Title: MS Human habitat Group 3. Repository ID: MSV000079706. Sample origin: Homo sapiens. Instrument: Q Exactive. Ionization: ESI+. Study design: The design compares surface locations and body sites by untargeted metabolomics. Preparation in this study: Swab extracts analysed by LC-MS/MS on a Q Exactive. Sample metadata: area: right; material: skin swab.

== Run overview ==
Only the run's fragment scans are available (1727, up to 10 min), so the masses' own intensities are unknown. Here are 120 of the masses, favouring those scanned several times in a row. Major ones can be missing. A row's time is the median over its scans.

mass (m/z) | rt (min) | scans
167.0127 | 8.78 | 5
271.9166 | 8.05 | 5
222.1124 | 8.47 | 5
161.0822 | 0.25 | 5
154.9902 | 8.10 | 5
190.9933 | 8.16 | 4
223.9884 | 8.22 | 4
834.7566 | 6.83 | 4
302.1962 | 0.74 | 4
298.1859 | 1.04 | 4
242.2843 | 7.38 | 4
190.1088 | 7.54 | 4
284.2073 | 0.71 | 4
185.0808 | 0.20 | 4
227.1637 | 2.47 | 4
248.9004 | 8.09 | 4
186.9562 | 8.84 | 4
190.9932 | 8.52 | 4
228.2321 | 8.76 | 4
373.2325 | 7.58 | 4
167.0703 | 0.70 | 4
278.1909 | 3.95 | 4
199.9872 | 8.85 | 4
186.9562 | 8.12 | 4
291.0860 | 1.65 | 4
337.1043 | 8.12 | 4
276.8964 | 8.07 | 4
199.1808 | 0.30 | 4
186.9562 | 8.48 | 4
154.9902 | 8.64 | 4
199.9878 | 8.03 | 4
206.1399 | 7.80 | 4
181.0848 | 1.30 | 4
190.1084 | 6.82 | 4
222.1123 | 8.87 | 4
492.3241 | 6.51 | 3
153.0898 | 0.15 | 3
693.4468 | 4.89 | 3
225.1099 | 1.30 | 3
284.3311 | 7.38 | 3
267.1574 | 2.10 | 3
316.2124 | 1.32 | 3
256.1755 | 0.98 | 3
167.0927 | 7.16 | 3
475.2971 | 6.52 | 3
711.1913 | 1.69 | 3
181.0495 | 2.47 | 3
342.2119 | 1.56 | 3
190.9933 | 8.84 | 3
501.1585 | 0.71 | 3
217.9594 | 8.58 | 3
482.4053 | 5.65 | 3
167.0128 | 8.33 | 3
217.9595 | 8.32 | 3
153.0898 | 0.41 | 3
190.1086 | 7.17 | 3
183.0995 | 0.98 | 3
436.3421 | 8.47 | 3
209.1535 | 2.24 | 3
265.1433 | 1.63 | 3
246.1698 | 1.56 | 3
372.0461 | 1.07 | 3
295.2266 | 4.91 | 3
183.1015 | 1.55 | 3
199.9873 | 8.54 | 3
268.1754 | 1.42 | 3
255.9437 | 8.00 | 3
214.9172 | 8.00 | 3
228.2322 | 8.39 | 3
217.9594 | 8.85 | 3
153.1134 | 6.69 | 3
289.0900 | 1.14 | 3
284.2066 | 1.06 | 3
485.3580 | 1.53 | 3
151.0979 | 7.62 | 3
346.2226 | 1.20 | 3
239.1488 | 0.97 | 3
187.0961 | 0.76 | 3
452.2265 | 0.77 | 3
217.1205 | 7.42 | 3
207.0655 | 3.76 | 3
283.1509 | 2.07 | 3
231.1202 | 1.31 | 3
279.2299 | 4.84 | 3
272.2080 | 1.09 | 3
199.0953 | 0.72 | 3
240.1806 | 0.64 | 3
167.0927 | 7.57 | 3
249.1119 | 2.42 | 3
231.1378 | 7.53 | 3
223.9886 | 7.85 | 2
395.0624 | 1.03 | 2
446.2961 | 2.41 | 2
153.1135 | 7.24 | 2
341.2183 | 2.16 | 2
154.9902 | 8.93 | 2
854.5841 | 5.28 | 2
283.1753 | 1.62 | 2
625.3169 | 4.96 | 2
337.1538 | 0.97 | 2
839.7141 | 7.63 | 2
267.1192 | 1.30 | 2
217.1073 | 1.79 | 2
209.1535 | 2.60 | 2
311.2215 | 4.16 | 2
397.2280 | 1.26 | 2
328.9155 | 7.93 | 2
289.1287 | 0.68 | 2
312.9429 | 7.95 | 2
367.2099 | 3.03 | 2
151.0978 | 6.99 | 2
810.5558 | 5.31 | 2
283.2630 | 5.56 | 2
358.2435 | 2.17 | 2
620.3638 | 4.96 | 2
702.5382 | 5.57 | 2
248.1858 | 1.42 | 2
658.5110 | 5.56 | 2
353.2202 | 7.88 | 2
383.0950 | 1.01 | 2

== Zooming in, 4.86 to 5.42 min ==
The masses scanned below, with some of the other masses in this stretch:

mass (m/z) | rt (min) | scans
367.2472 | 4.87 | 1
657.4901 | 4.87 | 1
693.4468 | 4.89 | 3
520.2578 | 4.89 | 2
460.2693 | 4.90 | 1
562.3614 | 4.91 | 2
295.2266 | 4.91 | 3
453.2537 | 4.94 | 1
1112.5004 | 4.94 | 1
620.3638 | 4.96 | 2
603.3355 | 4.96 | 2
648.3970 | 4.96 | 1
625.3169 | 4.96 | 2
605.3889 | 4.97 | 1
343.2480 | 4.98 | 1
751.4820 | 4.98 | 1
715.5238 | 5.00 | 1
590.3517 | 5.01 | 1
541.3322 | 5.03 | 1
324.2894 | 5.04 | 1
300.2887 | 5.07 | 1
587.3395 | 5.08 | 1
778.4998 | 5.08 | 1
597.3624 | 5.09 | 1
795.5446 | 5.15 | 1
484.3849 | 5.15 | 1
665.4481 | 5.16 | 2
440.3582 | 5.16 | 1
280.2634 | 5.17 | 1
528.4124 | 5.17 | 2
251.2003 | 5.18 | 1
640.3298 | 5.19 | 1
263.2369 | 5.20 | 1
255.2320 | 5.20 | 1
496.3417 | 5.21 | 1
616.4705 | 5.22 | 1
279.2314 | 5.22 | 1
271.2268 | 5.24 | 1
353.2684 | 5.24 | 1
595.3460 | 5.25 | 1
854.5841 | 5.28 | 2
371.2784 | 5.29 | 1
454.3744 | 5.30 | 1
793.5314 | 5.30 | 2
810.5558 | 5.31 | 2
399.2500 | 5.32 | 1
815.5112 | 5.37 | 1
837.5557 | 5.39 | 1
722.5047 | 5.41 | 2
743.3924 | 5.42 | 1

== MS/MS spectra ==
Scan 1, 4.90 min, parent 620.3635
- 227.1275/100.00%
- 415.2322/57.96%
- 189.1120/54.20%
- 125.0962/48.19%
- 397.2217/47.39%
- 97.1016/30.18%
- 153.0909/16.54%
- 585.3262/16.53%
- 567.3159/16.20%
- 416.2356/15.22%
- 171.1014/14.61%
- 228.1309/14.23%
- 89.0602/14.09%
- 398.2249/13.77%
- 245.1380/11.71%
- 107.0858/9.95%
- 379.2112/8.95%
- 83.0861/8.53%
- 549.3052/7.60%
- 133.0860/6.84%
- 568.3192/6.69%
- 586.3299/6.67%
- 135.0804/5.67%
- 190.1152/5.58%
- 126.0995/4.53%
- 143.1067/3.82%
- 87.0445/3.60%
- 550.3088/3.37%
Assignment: Tentative composition C30H54NO12+.
Assigned peaks: m/z 83.0861 C6H11+; m/z 89.0602 C4H9O2+; m/z 97.1016 C7H13+; m/z 107.0858 C8H11+; m/z 125.0962 C8H13O+; m/z 135.0804 C9H11O+; m/z 153.0909 C9H13O2+; m/z 171.1014 C9H15O3+; m/z 189.1120 C9H17O4+; m/z 227.1275 C12H19O4+; m/z 245.1380 C12H21O5+; m/z 397.2217 C21H33O7+; m/z 415.2322 C21H35O8+; m/z 549.3052 C30H45O9+; m/z 567.3159 C30H47O10+ (2 H2O + NH3 lost); m/z 585.3262 C30H49O11+ (H2O + NH3 lost)

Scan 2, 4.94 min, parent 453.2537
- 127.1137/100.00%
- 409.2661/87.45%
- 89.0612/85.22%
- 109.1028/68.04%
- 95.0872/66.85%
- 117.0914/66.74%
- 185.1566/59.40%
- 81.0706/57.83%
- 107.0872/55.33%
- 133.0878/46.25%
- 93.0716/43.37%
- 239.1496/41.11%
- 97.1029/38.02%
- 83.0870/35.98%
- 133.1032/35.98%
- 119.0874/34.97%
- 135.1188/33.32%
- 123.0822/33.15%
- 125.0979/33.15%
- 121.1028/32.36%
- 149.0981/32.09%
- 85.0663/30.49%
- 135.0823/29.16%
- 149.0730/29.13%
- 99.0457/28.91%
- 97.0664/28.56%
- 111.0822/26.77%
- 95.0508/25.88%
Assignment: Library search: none. Formula: undetermined. Losses from the precursor: CO2 to 409.2661. Fragments with one fitting formula: 117.0914 C6H13O2+, 81.0706 C6H9+.

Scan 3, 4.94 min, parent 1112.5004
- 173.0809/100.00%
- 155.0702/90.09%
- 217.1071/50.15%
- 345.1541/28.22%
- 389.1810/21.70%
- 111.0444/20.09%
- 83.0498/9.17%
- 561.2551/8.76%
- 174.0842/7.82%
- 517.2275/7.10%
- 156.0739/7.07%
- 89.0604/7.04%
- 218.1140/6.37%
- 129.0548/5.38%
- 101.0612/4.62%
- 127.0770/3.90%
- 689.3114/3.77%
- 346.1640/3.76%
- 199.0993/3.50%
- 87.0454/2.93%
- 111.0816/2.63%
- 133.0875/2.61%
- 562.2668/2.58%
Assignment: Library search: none. Formula: undetermined. Fragments with one fitting formula: 89.0604 C4H9O2+, 83.0498 C5H7O+.

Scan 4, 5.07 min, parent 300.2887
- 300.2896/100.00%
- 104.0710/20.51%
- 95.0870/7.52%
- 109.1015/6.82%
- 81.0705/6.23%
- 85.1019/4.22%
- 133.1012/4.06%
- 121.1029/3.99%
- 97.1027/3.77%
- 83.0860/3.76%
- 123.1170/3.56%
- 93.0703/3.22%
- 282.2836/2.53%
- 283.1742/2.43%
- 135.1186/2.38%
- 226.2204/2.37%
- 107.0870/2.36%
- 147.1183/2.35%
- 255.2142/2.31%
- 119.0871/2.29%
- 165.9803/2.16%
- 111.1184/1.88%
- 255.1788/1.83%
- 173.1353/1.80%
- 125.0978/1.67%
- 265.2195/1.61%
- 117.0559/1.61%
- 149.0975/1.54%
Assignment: Ion formula C18H38NO2+; adduct and structure open. A better scan would help confirm this.
Assigned peaks: m/z 81.0705 C6H9+; m/z 83.0860 C6H11+; m/z 85.1019 C6H13+; m/z 93.0703 C7H9+; m/z 104.0710 C4H10NO2+ (C14H28 lost); m/z 109.1015 C8H13+; m/z 123.1170 C9H15+; m/z 300.2896 C18H38NO2+ precursor

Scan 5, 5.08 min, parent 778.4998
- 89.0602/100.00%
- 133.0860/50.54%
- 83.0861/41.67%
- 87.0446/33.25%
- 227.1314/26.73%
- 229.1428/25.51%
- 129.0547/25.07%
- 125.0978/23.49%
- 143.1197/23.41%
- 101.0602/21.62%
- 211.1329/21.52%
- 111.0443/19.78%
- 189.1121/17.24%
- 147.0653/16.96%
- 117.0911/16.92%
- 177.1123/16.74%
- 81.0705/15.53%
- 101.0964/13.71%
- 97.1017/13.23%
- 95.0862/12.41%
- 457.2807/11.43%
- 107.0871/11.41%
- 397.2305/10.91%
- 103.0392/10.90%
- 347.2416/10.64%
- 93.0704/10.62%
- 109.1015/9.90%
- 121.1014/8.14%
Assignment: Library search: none. Formula: undetermined. Fragments with one fitting formula: 121.1014 C9H13+, 109.1015 C8H13+, 103.0392 C4H7O3+, 101.0964 C6H13O+, 101.0602 C5H9O2+, 97.1017 C7H13+, 95.0862 C7H11+, 93.0704 C7H9+, 89.0602 C4H9O2+, 87.0446 C4H7O2+, 83.0861 C6H11+, 81.0705 C6H9+.

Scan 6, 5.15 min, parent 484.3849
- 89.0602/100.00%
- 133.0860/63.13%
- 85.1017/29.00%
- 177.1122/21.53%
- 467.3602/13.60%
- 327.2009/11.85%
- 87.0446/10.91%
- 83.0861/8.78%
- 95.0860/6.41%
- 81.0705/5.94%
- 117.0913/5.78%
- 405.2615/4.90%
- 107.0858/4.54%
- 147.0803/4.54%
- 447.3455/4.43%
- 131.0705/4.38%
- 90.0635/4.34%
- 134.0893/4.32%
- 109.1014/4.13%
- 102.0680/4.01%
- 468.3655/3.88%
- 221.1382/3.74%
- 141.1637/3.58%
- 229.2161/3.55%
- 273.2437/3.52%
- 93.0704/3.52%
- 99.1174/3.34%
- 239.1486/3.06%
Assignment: C24H54NO8+; most likely C24H50O8 as [M+NH4]+. No structure assigned. Class: Organooxygen compounds.
Assigned peaks: m/z 81.0705 C6H9+; m/z 83.0861 C6H11+; m/z 85.1017 C6H13+; m/z 87.0446 C4H7O2+; m/z 89.0602 C4H9O2+; m/z 95.0860 C7H11+; m/z 107.0858 C8H11+; m/z 109.1014 C8H13+; m/z 117.0913 C6H13O2+; m/z 131.0705 C6H11O3+; m/z 147.0803 C10H11O+; m/z 177.1122 C8H17O4+; m/z 327.2009 C14H31O8+ (C10H23N lost); m/z 467.3602 C24H51O8+ (NH3 lost)
Ranked candidates for C24H50O8 [M+NH4]+: CCCCCCCCCCOCCOCCOCCOCCOCCOCCOCCO: 0.50; none of these: 0.50

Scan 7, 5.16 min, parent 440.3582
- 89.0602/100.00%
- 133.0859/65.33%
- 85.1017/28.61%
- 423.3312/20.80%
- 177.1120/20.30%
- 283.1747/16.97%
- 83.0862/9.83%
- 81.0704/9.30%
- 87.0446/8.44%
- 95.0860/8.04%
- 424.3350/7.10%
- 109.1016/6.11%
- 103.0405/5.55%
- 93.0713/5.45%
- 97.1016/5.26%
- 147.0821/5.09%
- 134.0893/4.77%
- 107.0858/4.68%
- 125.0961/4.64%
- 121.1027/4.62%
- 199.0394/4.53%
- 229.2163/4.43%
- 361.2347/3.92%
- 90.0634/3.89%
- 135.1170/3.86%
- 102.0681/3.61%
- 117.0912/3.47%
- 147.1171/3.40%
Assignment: C22H50NO7+; most likely C22H46O7 as [M+NH4]+. No structure assigned. Class: Organooxygen compounds.
Assigned peaks: m/z 81.0704 C6H9+; m/z 83.0862 C6H11+; m/z 85.1017 C6H13+; m/z 87.0446 C4H7O2+; m/z 89.0602 C4H9O2+; m/z 95.0860 C7H11+; m/z 97.1016 C7H13+; m/z 107.0858 C8H11+; m/z 109.1016 C8H13+; m/z 125.0961 C8H13O+; m/z 177.1120 C8H17O4+; m/z 229.2163 C14H29O2+; m/z 283.1747 C12H27O7+ (C10H23N lost); m/z 423.3312 C22H47O7+ (NH3 lost)
Ranked candidates for C22H46O7 [M+NH4]+: CCCCCCCCCCOCCOCCOCCOCCOCCOCCO: 0.44; CC(C)CCCCCCCOCCOCCOCCOCCOCCOCCO: 0.05; none of these: 0.51

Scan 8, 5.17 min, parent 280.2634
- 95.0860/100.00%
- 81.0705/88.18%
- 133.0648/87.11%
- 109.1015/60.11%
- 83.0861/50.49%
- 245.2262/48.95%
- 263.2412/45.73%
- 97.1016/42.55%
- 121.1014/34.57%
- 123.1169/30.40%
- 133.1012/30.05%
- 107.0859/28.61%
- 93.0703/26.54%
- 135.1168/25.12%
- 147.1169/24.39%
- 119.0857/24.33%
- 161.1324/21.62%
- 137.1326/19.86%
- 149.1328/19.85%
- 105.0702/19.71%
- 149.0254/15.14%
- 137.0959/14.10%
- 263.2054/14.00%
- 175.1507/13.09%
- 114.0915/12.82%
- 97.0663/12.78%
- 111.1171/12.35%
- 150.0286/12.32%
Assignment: Likely the lipid FA 18:2 amide (C18H33NO, [M+H]+).
Assigned peaks: m/z 81.0705 C6H9+ (C12H25NO lost); m/z 83.0861 C6H11+ (C12H23NO lost); m/z 93.0703 C7H9+ (C11H25NO lost); m/z 95.0860 C7H11+ (C11H23NO lost); m/z 97.1016 C7H13+ (C11H21NO lost); m/z 105.0702 C8H9+; m/z 107.0859 C8H11+ (C10H23NO lost); m/z 109.1015 C8H13+ (C10H21NO lost); m/z 111.1171 C8H15+ (C10H19NO lost); m/z 114.0915 C6H12NO+ (C12H22 lost); m/z 119.0857 C9H11+; m/z 121.1014 C9H13+ (C9H21NO lost); m/z 123.1169 C9H15+ (C9H19NO lost); m/z 135.1168 C10H15+ (C8H19NO lost); m/z 137.0959 C9H13O+ (C9H21N lost); m/z 137.1326 C10H17+ (C8H17NO lost); m/z 147.1169 C11H15+; m/z 149.1328 C11H17+ (C7H17NO lost); m/z 245.2262 C18H29+ (H2O + NH3 lost)

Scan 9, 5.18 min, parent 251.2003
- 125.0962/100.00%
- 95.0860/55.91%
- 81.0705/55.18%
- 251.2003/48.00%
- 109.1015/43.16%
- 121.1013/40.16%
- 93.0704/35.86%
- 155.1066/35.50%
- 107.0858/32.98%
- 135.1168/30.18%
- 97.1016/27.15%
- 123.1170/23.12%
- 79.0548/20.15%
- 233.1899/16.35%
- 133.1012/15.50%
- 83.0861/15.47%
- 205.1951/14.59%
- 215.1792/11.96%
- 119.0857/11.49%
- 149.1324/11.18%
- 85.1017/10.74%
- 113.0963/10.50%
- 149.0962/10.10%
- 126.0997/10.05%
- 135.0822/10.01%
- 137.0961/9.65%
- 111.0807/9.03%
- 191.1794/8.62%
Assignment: Ion formula C16H27O2+; adduct and structure open.
Assigned peaks: m/z 79.0548 C6H7+ (C10H20O2 lost); m/z 81.0705 C6H9+ (C10H18O2 lost); m/z 83.0861 C6H11+ (C10H16O2 lost); m/z 85.1017 C6H13+ (C10H14O2 lost); m/z 93.0704 C7H9+ (C9H18O2 lost); m/z 95.0860 C7H11+ (C9H16O2 lost); m/z 97.1016 C7H13+ (C9H14O2 lost); m/z 107.0858 C8H11+ (C8H16O2 lost); m/z 109.1015 C8H13+ (C8H14O2 lost); m/z 111.0807 C7H11O+ (C9H16O lost); m/z 113.0963 C7H13O+ (C9H14O lost); m/z 119.0857 C9H11+ (C7H16O2 lost); m/z 121.1013 C9H13+ (C7H14O2 lost); m/z 123.1170 C9H15+ (C7H12O2 lost); m/z 125.0962 C8H13O+ (C8H14O lost); m/z 135.1168 C10H15+ (C6H12O2 lost); m/z 137.0961 C9H13O+ (C7H14O lost); m/z 149.0962 C10H13O+ (C6H14O lost); m/z 149.1324 C11H17+ (C5H10O2 lost); m/z 155.1066 C9H15O2+ (C7H12 lost); m/z 191.1794 C14H23+ (C2H4O2 lost); m/z 205.1951 C15H25+ (CH2O2 lost); m/z 215.1792 C16H23+ (2 H2O lost); m/z 233.1899 C16H25O+ (H2O lost); m/z 251.2003 C16H27O2+ precursor

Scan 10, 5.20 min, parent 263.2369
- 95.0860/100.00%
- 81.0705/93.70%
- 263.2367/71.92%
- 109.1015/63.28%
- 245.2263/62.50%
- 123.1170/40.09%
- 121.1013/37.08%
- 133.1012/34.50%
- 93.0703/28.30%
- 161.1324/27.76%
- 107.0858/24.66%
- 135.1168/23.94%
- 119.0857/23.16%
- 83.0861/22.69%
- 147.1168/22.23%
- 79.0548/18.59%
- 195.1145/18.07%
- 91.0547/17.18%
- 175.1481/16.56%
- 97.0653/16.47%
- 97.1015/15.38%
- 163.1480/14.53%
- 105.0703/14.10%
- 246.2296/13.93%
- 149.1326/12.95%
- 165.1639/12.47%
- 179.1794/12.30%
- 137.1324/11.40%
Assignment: Appears at about the same time as scan 8, and the two masses fit one molecule, C18H33NO, as [M+H]+ there and [M+H-NH3]+ here. That would make the ion C18H31O+.
Assigned peaks: m/z 79.0548 C6H7+ (C12H24O lost); m/z 81.0705 C6H9+ (C12H22O lost); m/z 83.0861 C6H11+ (C12H20O lost); m/z 91.0547 C7H7+ (C11H24O lost); m/z 93.0703 C7H9+ (C11H22O lost); m/z 95.0860 C7H11+ (C11H20O lost); m/z 97.0653 C6H9O+ (C12H22 lost); m/z 97.1015 C7H13+ (C11H18O lost); m/z 105.0703 C8H9+ (C10H22O lost); m/z 107.0858 C8H11+ (C10H20O lost); m/z 109.1015 C8H13+ (C10H18O lost); m/z 119.0857 C9H11+ (C9H20O lost); m/z 121.1013 C9H13+ (C9H18O lost); m/z 123.1170 C9H15+ (C9H16O lost); m/z 135.1168 C10H15+ (C8H16O lost); m/z 137.1324 C10H17+ (C8H14O lost); m/z 147.1168 C11H15+ (C7H16O lost); m/z 149.1326 C11H17+ (C7H14O lost); m/z 161.1324 C12H17+ (C6H14O lost); m/z 163.1480 C12H19+ (C6H12O lost); m/z 165.1639 C12H21+ (C6H10O lost); m/z 175.1481 C13H19+ (C5H12O lost); m/z 179.1794 C13H23+ (C5H8O lost); m/z 245.2263 C18H29+ (H2O lost); m/z 263.2367 C18H31O+ precursor

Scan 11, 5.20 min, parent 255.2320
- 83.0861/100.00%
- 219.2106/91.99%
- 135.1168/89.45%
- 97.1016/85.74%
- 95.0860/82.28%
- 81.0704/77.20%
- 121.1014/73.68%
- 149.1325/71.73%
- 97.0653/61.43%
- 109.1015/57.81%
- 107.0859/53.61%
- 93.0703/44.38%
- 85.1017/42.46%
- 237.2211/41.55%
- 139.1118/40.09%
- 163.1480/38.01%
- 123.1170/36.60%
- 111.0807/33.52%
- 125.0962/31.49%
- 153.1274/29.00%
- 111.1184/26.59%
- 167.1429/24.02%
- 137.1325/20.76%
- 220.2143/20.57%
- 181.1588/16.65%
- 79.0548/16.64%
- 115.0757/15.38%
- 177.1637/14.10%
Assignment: Ion formula C16H31O2+; adduct and structure open. Class: Fatty Acyls.
Assigned peaks: m/z 79.0548 C6H7+; m/z 81.0704 C6H9+ (C10H22O2 lost); m/z 83.0861 C6H11+ (C10H20O2 lost); m/z 85.1017 C6H13+ (C10H18O2 lost); m/z 93.0703 C7H9+; m/z 95.0860 C7H11+ (C9H20O2 lost); m/z 97.0653 C6H9O+ (C10H22O lost); m/z 97.1016 C7H13+ (C9H18O2 lost); m/z 107.0859 C8H11+; m/z 109.1015 C8H13+ (C8H18O2 lost); m/z 111.0807 C7H11O+ (C9H20O lost); m/z 115.0757 C6H11O2+ (C10H20 lost); m/z 121.1014 C9H13+; m/z 123.1170 C9H15+ (C7H16O2 lost); m/z 125.0962 C8H13O+ (C8H18O lost); m/z 135.1168 C10H15+; m/z 137.1325 C10H17+ (C6H14O2 lost); m/z 139.1118 C9H15O+ (C7H16O lost); m/z 153.1274 C10H17O+ (C6H14O lost); m/z 167.1429 C11H19O+ (C5H12O lost); m/z 177.1637 C13H21+; m/z 181.1588 C12H21O+ (C4H10O lost); m/z 219.2106 C16H27+ (2 H2O lost); m/z 237.2211 C16H29O+ (H2O lost)

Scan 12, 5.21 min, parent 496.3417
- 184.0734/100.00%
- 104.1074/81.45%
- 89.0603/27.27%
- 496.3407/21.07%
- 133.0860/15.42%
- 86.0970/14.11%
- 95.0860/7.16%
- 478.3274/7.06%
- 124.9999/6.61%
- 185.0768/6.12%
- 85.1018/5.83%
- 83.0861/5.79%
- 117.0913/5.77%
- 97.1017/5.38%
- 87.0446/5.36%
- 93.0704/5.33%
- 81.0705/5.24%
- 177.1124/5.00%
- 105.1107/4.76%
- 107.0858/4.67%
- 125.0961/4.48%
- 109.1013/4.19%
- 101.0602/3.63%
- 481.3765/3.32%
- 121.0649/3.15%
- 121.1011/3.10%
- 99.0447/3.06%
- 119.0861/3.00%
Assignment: LPC 16:0, C24H50NO7P, [M+H]+; lysophosphatidylcholine by its class-specific fragments.
Assigned peaks: m/z 81.0705 C6H9+; m/z 83.0861 C6H11+; m/z 85.1018 C6H13+; m/z 86.0970 C5H12N+; m/z 87.0446 C4H7O2+; m/z 93.0704 C7H9+; m/z 95.0860 C7H11+; m/z 97.1017 C7H13+; m/z 104.1074 C5H14NO+; m/z 107.0858 C8H11+; m/z 109.1013 C8H13+; m/z 117.0913 C6H13O2+; m/z 124.9999 C2H6O4P+; m/z 125.0961 C8H13O+; m/z 184.0734 C5H15NO4P+; m/z 478.3274 C24H49NO6P+ (H2O lost); m/z 496.3407 C24H51NO7P+ precursor

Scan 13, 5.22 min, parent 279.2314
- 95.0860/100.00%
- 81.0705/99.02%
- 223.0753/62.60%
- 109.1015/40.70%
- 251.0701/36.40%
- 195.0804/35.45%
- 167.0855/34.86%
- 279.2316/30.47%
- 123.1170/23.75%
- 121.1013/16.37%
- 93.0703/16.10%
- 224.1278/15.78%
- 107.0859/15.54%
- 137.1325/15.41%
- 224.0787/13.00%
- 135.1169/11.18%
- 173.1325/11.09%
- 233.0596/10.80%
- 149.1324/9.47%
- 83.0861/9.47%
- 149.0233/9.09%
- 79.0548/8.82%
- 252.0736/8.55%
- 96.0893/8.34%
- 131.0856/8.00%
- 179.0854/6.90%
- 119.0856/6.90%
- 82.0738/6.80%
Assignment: Ion formula C18H31O2+; adduct and structure open.
Assigned peaks: m/z 79.0548 C6H7+; m/z 81.0705 C6H9+ (C12H22O2 lost); m/z 83.0861 C6H11+ (C12H20O2 lost); m/z 93.0703 C7H9+ (C11H22O2 lost); m/z 95.0860 C7H11+ (C11H20O2 lost); m/z 107.0859 C8H11+ (C10H20O2 lost); m/z 109.1015 C8H13+ (C10H18O2 lost); m/z 119.0856 C9H11+ (C9H20O2 lost); m/z 121.1013 C9H13+ (C9H18O2 lost); m/z 123.1170 C9H15+ (C9H16O2 lost); m/z 131.0856 C10H11+; m/z 135.1169 C10H15+ (C8H16O2 lost); m/z 137.1325 C10H17+ (C8H14O2 lost); m/z 149.1324 C11H17+ (C7H14O2 lost); m/z 279.2316 C18H31O2+ precursor

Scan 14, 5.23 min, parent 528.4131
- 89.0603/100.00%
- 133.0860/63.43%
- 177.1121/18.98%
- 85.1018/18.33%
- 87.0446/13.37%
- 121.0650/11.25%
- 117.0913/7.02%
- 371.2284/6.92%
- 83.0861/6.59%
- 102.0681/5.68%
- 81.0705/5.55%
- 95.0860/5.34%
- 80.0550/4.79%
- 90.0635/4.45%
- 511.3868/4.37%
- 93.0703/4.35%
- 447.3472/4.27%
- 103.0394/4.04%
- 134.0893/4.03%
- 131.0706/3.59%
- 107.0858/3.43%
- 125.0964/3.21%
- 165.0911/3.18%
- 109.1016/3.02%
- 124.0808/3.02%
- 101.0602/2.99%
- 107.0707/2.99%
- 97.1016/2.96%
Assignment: C26H58NO9+; most likely C26H54O9 as [M+NH4]+. No structure assigned. Class: Organooxygen compounds.
Assigned peaks: m/z 81.0705 C6H9+; m/z 83.0861 C6H11+; m/z 85.1018 C6H13+; m/z 87.0446 C4H7O2+; m/z 89.0603 C4H9O2+; m/z 93.0703 C7H9+; m/z 95.0860 C7H11+; m/z 103.0394 C4H7O3+; m/z 117.0913 C6H13O2+; m/z 121.0650 C8H9O+; m/z 177.1121 C8H17O4+; m/z 371.2284 C16H35O9+ (C10H23N lost); m/z 511.3868 C26H55O9+ (NH3 lost)
Ranked candidates for C26H54O9 [M+NH4]+: CCCCCCCCCCOCCOCCOCCOCCOCCOCCOCCOCCO: 0.46; CC(C)CCCCCCCOCCOCCOCCOCCOCCOCCOCCOCCO: 0.05; none of these: 0.49

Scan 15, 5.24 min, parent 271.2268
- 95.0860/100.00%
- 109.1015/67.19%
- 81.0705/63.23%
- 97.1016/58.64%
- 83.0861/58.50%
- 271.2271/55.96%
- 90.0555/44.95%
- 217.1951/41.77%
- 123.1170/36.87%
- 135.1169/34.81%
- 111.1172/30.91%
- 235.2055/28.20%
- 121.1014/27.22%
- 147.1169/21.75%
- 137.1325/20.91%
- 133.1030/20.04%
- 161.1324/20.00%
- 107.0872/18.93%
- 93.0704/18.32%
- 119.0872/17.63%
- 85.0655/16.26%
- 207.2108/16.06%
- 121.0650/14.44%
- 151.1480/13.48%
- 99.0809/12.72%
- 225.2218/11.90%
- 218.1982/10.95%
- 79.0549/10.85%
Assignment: C16H31O3+; most likely C16H30O3 as [M+H]+. No structure assigned.
Assigned peaks: m/z 79.0549 C6H7+; m/z 81.0705 C6H9+ (C10H22O3 lost); m/z 83.0861 C6H11+ (C10H20O3 lost); m/z 85.0655 C5H9O+ (C11H22O2 lost); m/z 93.0704 C7H9+; m/z 95.0860 C7H11+ (C9H20O3 lost); m/z 97.1016 C7H13+ (C9H18O3 lost); m/z 99.0809 C6H11O+ (C10H20O2 lost); m/z 109.1015 C8H13+ (C8H18O3 lost); m/z 111.1172 C8H15+ (C8H16O3 lost); m/z 121.0650 C8H9O+; m/z 121.1014 C9H13+; m/z 123.1170 C9H15+ (C7H16O3 lost); m/z 135.1169 C10H15+; m/z 137.1325 C10H17+ (C6H14O3 lost); m/z 147.1169 C11H15+; m/z 151.1480 C11H19+ (C5H12O3 lost); m/z 207.2108 C15H27+ (CH2O2 + H2O lost); m/z 217.1951 C16H25+ (3 H2O lost); m/z 225.2218 C15H29O+ (CH2O2 lost); m/z 235.2055 C16H27O+ (2 H2O lost); m/z 271.2271 C16H31O3+ precursor

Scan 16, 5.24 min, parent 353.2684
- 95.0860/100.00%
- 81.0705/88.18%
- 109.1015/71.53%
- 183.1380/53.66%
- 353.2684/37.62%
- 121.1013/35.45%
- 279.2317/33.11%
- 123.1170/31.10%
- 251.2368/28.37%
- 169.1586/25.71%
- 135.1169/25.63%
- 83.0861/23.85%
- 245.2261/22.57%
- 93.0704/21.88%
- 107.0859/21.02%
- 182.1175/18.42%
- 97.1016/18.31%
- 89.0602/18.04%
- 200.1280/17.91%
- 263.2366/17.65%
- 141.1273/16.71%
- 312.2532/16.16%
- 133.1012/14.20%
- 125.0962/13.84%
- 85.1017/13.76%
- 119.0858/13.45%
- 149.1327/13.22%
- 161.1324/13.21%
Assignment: Ion formula C21H37O4+; adduct and structure open.
Assigned peaks: m/z 81.0705 C6H9+; m/z 83.0861 C6H11+; m/z 85.1017 C6H13+; m/z 93.0704 C7H9+; m/z 95.0860 C7H11+; m/z 97.1016 C7H13+; m/z 107.0859 C8H11+; m/z 109.1015 C8H13+; m/z 119.0858 C9H11+; m/z 121.1013 C9H13+; m/z 123.1170 C9H15+; m/z 125.0962 C8H13O+; m/z 135.1169 C10H15+; m/z 141.1273 C9H17O+; m/z 149.1327 C11H17+; m/z 161.1324 C12H17+ (C9H20O4 lost); m/z 169.1586 C11H21O+ (C10H16O3 lost); m/z 183.1380 C11H19O2+ (C10H18O2 lost); m/z 245.2261 C18H29+ (C3H8O4 lost); m/z 251.2368 C17H31O+ (C4H6O3 lost); m/z 263.2366 C18H31O+ (C3H6O3 lost); m/z 279.2317 C18H31O2+ (C3H6O2 lost); m/z 353.2684 C21H37O4+ precursor

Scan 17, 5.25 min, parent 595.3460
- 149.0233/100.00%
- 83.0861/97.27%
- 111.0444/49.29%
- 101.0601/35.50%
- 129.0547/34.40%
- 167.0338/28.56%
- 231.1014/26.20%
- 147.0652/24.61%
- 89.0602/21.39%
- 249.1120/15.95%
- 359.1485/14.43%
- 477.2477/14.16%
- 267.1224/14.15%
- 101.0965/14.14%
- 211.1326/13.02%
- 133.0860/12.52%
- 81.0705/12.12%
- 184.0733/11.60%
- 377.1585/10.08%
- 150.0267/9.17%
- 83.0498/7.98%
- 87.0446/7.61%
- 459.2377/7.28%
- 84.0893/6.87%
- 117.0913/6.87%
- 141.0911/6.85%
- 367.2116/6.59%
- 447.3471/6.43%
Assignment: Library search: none. Candidate ion formulas, none certain: C32H51O10+, score 0.48. Fragments with one fitting formula: 101.0965 C6H13O+, 101.0601 C5H9O2+, 89.0602 C4H9O2+, 87.0446 C4H7O2+, 83.0861 C6H11+, 83.0498 C5H7O+, 81.0705 C6H9+.

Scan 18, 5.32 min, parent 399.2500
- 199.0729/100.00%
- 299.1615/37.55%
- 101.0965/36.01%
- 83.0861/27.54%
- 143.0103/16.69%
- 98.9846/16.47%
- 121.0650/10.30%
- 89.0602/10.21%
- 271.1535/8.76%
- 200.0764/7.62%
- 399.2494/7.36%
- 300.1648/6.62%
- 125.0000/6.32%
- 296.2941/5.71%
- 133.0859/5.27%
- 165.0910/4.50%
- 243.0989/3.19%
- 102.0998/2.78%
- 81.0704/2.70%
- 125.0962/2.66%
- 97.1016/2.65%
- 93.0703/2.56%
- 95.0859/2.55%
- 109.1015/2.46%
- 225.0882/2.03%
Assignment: [M+H]+ of C18H39O7P. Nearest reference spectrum Tri(butoxyethyl)phosphate, CCCCOCCOP(=O)(OCCOCCCC)OCCOCCCC; the fit is partial, so an isomer is as likely. Compound class: Organic acids and derivatives > Organic phosphoric acids and derivatives.
Assigned peaks: m/z 83.0861 C6H11+; m/z 98.9846 H4O4P+; m/z 101.0965 C6H13O+; m/z 125.0000 C2H6O4P+; m/z 143.0103 C2H8O5P+; m/z 199.0729 C6H16O5P+; m/z 225.0882 C8H18O5P+ (C10H22O2 lost); m/z 243.0989 C8H20O6P+ (C10H20O lost); m/z 299.1615 C12H28O6P+ (C6H12O lost); m/z 399.2494 C18H40O7P+ precursor

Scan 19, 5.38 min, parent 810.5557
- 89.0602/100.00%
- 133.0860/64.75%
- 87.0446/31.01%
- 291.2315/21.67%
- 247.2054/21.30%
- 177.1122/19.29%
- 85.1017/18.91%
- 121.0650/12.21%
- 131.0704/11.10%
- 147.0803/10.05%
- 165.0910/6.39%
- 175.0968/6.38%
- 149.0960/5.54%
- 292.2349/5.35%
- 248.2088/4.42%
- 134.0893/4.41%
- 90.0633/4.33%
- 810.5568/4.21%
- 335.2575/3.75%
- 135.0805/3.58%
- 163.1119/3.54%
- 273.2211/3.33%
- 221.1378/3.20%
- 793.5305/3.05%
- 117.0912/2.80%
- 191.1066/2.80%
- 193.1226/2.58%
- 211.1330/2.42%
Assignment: Tentatively CCCCCCCCCc1ccc(OCCOCCOCCOCCOCCOCCOCCOCCOCCOCCOCCOCCOCCO)cc1 or a related isomer (C41H76O14, [M+NH4]+). Class: Phenol ethers.
Assigned peaks: m/z 85.1017 C6H13+; m/z 87.0446 C4H7O2+; m/z 89.0602 C4H9O2+; m/z 121.0650 C8H9O+; m/z 131.0704 C6H11O3+; m/z 147.0803 C10H11O+; m/z 149.0960 C10H13O+; m/z 165.0910 C10H13O2+; m/z 175.0968 C8H15O4+; m/z 177.1122 C8H17O4+; m/z 247.2054 C17H27O+; m/z 291.2315 C19H31O2+; m/z 810.5568 C41H80NO14+ precursor
Ranked candidates for C41H76O14 [M+NH4]+: CCCCCCCCCc1ccc(OCCOCCOCCOCCOCCOCCOCCOCCOCCOCCOCCOCCOCCO)cc1: 0.23; CCCCCCC(C)(C)c1ccc(OCCOCCOCCOCCOCCOCCOCCOCCOCCOCCOCCOCCOCCO)cc1: 0.05; CCC(C)CCC(CC)c1ccc(OCCOCCOCCOCCOCCOCCOCCOCCOCCOCCOCCOCCOCCO)cc1: 0.05; CCCCCC(C)(CC)c1ccc(OCCOCCOCCOCCOCCOCCOCCOCCOCCOCCOCCOCCOCCO)cc1: 0.03; none of these: 0.64

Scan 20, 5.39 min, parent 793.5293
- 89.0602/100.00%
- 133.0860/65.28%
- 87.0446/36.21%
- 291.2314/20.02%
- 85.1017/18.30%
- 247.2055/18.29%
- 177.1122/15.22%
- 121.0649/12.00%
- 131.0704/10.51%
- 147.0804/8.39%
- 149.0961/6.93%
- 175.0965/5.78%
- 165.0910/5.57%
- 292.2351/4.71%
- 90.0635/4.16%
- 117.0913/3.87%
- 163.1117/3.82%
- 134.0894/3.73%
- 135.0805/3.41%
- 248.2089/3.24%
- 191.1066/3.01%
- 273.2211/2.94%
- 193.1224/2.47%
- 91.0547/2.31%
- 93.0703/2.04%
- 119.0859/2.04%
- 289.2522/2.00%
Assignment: Elutes with scan 19, and together they fit one molecule, C41H76O14, as [M+NH4]+ there and [M+H]+ here. Tentatively CCCCCCCCCc1ccc(OCCOCCOCCOCCOCCOCCOCCOCCOCCOCCOCCOCCOCCO)cc1 or a related isomer (C41H76O14, [M+H]+). Class: Phenol ethers.
Assigned peaks: m/z 85.1017 C6H13+; m/z 87.0446 C4H7O2+; m/z 89.0602 C4H9O2+; m/z 121.0649 C8H9O+; m/z 131.0704 C6H11O3+; m/z 147.0804 C10H11O+; m/z 149.0961 C10H13O+; m/z 165.0910 C10H13O2+; m/z 175.0965 C8H15O4+; m/z 177.1122 C8H17O4+; m/z 247.2055 C17H27O+; m/z 291.2314 C19H31O2+
Ranked candidates for C41H76O14 [M+H]+: CCCCCCCCCc1ccc(OCCOCCOCCOCCOCCOCCOCCOCCOCCOCCOCCOCCOCCO)cc1: 0.31; CCC(C)CCC(CC)c1ccc(OCCOCCOCCOCCOCCOCCOCCOCCOCCOCCOCCOCCOCCO)cc1: 0.05; CCCCCCC(C)(C)c1ccc(OCCOCCOCCOCCOCCOCCOCCOCCOCCOCCOCCOCCOCCO)cc1: 0.03; none of these: 0.61

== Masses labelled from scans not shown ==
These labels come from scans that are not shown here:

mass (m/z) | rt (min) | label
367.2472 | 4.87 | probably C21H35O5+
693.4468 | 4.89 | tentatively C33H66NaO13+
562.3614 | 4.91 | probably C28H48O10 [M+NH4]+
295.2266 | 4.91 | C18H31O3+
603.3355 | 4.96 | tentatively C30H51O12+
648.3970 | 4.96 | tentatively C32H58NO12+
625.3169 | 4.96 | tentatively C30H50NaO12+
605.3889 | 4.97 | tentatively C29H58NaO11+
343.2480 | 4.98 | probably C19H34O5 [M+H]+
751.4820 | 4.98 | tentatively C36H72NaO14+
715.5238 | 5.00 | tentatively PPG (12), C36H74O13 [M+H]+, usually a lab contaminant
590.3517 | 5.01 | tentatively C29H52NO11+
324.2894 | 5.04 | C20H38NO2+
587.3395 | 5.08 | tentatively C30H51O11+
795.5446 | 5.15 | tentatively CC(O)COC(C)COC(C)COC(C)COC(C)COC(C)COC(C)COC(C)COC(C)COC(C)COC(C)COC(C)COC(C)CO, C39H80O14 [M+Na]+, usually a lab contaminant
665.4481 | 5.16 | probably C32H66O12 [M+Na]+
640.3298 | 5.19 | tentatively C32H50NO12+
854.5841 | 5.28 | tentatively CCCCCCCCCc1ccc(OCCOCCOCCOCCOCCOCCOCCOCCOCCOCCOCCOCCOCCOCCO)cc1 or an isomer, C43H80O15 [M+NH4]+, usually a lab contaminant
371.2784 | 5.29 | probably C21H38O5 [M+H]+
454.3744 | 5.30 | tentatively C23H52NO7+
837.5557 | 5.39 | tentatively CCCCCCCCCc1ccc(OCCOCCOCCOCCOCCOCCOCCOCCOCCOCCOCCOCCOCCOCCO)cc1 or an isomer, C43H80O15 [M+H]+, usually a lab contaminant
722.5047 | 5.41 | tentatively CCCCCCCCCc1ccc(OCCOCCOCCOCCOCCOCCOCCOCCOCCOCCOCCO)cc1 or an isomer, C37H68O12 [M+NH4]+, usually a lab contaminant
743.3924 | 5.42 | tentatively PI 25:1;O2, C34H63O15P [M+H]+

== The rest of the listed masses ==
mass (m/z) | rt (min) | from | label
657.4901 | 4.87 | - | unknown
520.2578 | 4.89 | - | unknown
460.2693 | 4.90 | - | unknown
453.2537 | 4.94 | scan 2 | unknown
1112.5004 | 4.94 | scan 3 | unknown
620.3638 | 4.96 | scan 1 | tentatively C30H54NO12+
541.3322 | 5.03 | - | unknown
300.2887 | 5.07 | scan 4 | probably C18H38NO2+
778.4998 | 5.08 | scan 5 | unknown
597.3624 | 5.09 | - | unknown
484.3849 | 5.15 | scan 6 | probably C24H50O8 [M+NH4]+
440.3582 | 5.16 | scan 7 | probably C22H46O7 [M+NH4]+
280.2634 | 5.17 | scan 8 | likely FA 18:2 amide, C18H33NO [M+H]+
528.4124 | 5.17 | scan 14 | probably C26H54O9 [M+NH4]+
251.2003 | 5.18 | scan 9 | C16H27O2+
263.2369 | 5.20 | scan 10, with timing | probably [M+H-NH3]+ of the molecule that gives 280.2634 (likely FA 18:2 amide)
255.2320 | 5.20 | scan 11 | C16H31O2+
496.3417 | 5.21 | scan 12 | LPC 16:0, C24H50NO7P [M+H]+
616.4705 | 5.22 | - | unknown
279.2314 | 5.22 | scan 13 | C18H31O2+
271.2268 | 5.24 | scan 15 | probably C16H30O3 [M+H]+
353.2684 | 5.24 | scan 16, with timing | probably [M+H-H2O]+ of the molecule that gives 371.2784 (C21H38O5)
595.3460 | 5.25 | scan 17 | unknown
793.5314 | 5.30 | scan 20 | tentatively CCCCCCCCCc1ccc(OCCOCCOCCOCCOCCOCCOCCOCCOCCOCCOCCOCCOCCO)cc1 or an isomer, C41H76O14 [M+H]+, usually a lab contaminant
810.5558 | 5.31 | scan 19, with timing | probably [M+NH4]+ of the molecule that gives 793.5314 (C41H76O14), usually a lab contaminant
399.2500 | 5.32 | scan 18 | tentatively Tri(butoxyethyl)phosphate or an isomer, C18H39O7P [M+H]+, usually a lab contaminant
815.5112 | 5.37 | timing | probably [M+Na]+ of the molecule that gives 793.5314 (C41H76O14), usually a lab contaminant

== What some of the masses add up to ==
- At 5.17 min, 2 masses probably come from one molecule, likely FA 18:2 amide (C18H33NO): 280.2634 [M+H]+ and 263.2369 [M+H-NH3]+.
- At 5.29 min, 2 masses probably come from one molecule, C21H38O5: 371.2784 [M+H]+ and 353.2684 [M+H-H2O]+.
- At 5.30 min, 3 masses probably come from one molecule, tentatively CCCCCCCCCc1ccc(OCCOCCOCCOCCOCCOCCOCCOCCOCCOCCOCCOCCOCCO)cc1 or an isomer (C41H76O14), usually a lab contaminant: 793.5314 [M+H]+, 815.5112 [M+Na]+ and 810.5558 [M+NH4]+.